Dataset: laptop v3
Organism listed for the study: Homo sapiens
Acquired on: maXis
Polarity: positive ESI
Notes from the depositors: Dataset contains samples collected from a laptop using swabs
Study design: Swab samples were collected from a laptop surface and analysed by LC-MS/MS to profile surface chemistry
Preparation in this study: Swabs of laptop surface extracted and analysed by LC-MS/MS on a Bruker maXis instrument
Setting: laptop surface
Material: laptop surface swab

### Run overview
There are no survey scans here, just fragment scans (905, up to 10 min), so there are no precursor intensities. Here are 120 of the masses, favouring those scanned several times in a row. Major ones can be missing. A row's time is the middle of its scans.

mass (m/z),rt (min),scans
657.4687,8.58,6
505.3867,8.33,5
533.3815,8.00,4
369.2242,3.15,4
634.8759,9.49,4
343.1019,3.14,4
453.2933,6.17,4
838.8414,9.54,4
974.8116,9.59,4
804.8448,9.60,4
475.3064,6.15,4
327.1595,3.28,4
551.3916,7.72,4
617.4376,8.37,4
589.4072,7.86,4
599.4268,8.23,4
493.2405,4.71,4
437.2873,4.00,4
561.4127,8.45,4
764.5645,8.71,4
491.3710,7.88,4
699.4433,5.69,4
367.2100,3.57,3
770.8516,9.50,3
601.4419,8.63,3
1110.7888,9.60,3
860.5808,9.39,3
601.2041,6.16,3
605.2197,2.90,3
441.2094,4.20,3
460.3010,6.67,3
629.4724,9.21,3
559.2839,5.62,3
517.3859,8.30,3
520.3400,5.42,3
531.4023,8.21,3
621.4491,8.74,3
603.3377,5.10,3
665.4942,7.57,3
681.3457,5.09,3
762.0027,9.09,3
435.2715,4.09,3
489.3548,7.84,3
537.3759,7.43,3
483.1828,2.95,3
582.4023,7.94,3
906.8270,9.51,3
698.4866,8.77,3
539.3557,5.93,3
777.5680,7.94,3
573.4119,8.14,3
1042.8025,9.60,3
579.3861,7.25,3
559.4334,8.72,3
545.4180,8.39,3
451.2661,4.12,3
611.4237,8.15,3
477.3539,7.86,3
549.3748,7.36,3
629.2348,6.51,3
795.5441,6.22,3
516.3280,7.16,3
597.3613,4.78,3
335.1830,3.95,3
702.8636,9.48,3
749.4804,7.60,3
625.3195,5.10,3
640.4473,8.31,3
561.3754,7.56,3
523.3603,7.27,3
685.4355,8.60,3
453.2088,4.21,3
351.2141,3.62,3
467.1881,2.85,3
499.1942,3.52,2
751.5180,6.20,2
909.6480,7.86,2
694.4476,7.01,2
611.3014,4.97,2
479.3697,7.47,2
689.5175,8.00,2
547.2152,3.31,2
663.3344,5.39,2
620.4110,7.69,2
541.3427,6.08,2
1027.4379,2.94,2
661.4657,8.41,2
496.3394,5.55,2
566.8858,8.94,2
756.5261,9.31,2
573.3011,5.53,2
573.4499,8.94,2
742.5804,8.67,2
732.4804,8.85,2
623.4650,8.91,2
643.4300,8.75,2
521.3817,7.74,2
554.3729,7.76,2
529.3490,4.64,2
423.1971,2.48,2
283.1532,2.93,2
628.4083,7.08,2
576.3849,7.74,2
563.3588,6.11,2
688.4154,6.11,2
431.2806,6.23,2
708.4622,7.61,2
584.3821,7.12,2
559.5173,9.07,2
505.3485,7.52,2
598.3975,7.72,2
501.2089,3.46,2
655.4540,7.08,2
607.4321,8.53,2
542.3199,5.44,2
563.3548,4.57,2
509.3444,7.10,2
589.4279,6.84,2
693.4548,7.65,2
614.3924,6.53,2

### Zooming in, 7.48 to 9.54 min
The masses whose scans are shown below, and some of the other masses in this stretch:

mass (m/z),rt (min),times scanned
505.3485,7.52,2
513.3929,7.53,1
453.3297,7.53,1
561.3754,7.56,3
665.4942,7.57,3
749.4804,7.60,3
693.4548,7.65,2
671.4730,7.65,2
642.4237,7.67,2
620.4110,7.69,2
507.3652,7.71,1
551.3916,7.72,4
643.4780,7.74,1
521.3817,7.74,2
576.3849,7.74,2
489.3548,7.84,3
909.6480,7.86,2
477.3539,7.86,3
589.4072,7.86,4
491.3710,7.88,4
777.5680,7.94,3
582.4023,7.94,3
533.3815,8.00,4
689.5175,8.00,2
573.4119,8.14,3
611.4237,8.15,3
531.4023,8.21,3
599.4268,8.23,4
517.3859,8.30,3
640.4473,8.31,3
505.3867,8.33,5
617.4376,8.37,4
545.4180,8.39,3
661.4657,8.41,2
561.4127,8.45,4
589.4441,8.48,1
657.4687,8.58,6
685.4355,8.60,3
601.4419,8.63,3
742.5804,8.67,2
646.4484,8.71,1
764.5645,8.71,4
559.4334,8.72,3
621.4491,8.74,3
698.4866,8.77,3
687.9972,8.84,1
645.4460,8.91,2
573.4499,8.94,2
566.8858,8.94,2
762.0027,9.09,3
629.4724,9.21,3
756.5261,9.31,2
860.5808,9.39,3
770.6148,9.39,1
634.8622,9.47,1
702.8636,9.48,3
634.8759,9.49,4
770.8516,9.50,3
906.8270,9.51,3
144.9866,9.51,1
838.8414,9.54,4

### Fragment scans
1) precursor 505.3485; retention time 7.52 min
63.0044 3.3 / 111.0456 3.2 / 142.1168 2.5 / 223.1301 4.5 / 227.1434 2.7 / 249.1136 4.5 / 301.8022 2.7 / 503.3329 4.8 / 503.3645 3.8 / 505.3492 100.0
Tentative composition C30H49O6+. This scan alone may not settle the call.

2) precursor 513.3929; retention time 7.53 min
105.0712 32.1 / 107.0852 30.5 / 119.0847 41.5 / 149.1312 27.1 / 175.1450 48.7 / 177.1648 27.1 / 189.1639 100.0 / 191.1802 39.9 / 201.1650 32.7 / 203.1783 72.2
Ion formula C33H53O4+; adduct and structure open.

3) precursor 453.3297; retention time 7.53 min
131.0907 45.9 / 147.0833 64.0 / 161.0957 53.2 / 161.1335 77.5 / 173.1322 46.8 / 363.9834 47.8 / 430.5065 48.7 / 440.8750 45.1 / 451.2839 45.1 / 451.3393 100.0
Fragments with one fitting formula: 173.1322 C13H17+.

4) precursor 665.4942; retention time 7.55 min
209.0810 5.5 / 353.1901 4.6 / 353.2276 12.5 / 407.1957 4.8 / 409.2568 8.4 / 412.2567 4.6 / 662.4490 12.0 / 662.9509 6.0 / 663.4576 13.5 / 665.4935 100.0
Not annotated.

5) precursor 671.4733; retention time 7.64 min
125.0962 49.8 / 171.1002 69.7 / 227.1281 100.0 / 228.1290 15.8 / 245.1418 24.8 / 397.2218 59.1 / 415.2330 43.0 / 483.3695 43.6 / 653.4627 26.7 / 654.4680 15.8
Tentative composition C37H67O10+.
Assigned peaks:
- 654.4680: C37H66O9+•
- 653.4627: C37H65O9+ (loss of H2O)
- 483.3695: C28H51O6+
- 415.2330: C21H35O8+
- 397.2218: C21H33O7+
- 227.1281: C12H19O4+
- 125.0962: C8H13O+

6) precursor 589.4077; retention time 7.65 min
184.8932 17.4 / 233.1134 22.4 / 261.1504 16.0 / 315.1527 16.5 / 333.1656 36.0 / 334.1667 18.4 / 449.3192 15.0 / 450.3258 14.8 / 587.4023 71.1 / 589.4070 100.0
Tentative composition C35H57O7+. This scan alone may not settle the call. Much of the strong signal is not assigned to this ion.

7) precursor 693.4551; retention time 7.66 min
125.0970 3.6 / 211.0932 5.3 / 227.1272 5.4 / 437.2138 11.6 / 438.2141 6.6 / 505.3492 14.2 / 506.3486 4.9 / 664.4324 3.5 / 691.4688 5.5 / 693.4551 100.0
Tentative composition C37H66NaO10+.
Assigned peaks:
- 693.4551: precursor
- 437.2138: C21H34NaO8+
- 227.1272: C12H19O4+
- 211.0932: C9H16NaO4+
- 125.0970: C8H13O+

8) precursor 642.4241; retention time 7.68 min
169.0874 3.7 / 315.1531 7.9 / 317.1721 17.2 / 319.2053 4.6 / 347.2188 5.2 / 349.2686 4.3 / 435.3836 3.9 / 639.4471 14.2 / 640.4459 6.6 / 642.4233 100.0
Not annotated.

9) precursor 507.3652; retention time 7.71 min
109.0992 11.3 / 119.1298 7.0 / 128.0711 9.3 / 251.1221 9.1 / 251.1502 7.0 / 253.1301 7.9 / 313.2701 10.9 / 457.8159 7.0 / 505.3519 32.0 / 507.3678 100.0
Fragments with one fitting formula: 128.0711 C6H10NO2+, 119.1298 C4H15N4+.

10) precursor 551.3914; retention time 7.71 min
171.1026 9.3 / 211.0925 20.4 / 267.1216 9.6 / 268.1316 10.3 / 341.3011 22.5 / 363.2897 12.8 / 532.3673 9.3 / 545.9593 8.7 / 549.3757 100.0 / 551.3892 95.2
No annotation.

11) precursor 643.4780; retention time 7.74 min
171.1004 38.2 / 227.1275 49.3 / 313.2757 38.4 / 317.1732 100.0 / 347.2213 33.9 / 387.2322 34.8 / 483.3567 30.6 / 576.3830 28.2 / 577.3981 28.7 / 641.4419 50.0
No confident match or formula.

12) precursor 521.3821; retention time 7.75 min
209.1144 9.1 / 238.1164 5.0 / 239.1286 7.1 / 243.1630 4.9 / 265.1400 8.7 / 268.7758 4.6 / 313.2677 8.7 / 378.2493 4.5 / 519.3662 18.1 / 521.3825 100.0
Unknown.

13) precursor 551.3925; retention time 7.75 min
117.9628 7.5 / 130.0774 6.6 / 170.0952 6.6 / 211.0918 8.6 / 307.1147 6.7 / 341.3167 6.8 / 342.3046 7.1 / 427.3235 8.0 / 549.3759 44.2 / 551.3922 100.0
No confident match or formula.

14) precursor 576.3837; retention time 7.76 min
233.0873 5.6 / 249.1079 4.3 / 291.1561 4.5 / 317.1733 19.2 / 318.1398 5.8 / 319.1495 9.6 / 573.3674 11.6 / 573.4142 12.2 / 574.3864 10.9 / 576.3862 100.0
Unassigned.

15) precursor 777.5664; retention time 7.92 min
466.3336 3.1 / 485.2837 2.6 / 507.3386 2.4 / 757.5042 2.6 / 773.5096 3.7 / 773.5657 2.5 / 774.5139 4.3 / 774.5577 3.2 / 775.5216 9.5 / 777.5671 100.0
No confident match or formula.

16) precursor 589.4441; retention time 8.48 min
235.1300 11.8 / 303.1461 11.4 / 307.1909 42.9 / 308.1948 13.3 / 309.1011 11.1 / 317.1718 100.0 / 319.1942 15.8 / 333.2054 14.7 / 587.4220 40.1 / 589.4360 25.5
Tentative composition C34H62NaO6+.
Assigned peaks:
- 333.2054: C18H30NaO4+
- 317.1718: C17H26NaO4+
- 307.1909: C18H27O4+
- 235.1300: C12H20NaO3+

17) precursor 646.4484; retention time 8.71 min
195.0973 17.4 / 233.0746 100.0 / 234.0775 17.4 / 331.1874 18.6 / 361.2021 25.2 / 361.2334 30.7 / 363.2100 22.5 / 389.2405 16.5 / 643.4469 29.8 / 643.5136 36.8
Unknown.

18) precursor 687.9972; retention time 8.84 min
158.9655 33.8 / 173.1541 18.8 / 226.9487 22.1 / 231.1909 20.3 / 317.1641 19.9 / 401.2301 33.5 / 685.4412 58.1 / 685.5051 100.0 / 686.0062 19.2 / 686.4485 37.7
Fragments with one fitting formula: 173.1541 C10H21O2+.

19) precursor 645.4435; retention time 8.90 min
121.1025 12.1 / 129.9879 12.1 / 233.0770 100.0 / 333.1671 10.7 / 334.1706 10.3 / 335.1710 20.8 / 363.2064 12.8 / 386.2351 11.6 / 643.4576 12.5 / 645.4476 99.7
Not annotated.

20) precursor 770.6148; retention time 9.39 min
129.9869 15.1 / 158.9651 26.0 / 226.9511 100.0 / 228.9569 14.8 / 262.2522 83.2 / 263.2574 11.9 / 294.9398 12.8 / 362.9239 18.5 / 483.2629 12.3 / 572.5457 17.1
Ion C44H84NO9+, likely [M+H]+ of C44H83NO9; structure open. Much of the strong signal is not assigned to this ion.

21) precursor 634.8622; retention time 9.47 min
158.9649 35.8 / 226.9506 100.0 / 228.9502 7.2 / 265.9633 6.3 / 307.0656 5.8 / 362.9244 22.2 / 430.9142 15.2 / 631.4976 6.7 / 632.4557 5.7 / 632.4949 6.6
Likely inorganic or metal-containing ion.

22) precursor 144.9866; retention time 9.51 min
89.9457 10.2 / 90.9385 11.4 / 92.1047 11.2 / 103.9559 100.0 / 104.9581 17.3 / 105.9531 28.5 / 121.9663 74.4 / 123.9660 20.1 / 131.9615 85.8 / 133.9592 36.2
Likely inorganic or metal-containing ion.

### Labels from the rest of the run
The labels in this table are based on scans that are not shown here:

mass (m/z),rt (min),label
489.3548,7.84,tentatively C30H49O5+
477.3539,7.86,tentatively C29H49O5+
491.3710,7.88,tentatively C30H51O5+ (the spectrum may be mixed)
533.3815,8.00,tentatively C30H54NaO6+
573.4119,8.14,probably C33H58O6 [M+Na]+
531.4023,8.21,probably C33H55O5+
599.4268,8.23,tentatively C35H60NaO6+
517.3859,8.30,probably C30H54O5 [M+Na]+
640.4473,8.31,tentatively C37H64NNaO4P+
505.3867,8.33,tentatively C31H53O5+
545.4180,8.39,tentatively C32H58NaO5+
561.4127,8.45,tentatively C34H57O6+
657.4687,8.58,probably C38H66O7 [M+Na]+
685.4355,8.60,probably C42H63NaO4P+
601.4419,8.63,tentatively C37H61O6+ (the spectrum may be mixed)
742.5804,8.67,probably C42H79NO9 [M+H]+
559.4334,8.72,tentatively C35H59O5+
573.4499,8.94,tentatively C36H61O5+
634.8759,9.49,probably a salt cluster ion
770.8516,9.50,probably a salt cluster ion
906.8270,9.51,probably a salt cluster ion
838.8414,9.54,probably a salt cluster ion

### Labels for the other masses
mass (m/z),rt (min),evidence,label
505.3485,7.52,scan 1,tentatively C30H49O6+
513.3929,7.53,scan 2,probably C33H53O4+
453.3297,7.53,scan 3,unlabelled
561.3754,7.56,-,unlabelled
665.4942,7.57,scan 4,unlabelled
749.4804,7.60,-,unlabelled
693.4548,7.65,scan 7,tentatively C37H66NaO10+
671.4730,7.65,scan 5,tentatively C37H67O10+
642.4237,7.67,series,"likely a PEG-type polymer or detergent, in a series 44.026 Da apart in neutral mass"
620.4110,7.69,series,"likely a PEG-type polymer or detergent, in a series 44.026 Da apart in neutral mass"
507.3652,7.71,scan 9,unlabelled
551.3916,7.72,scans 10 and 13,unlabelled
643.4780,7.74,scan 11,unlabelled
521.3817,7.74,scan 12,unlabelled
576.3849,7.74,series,"likely a PEG-type polymer or detergent, in a series 44.026 Da apart in neutral mass"
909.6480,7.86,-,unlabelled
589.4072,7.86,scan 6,tentatively C35H57O7+ (the spectrum may be mixed)
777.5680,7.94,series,"likely a PEG-type polymer or detergent, in a series 44.026 Da apart in neutral mass"
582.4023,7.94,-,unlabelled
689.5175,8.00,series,"likely a PEG-type polymer or detergent, in a series 44.026 Da apart in neutral mass"
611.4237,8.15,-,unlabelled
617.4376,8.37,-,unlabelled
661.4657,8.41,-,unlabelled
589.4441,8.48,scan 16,tentatively C34H62NaO6+
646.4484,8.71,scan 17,unlabelled
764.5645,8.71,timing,probably [M+Na]+ of the molecule that gives 742.5804 (C42H79NO9)
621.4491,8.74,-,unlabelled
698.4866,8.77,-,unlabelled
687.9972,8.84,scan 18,unlabelled
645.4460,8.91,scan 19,unlabelled
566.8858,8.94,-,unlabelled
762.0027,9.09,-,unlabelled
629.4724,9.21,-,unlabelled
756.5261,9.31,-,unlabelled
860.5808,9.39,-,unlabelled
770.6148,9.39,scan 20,probably C44H83NO9 [M+H]+ (the spectrum may be mixed)
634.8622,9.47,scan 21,probably an inorganic or metal-containing ion
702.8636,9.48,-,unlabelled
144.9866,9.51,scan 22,probably an inorganic or metal-containing ion

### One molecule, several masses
- At 8.67 min, 2 masses probably come from one molecule, C42H79NO9: 742.5804 [M+H]+ and 764.5645 [M+Na]+.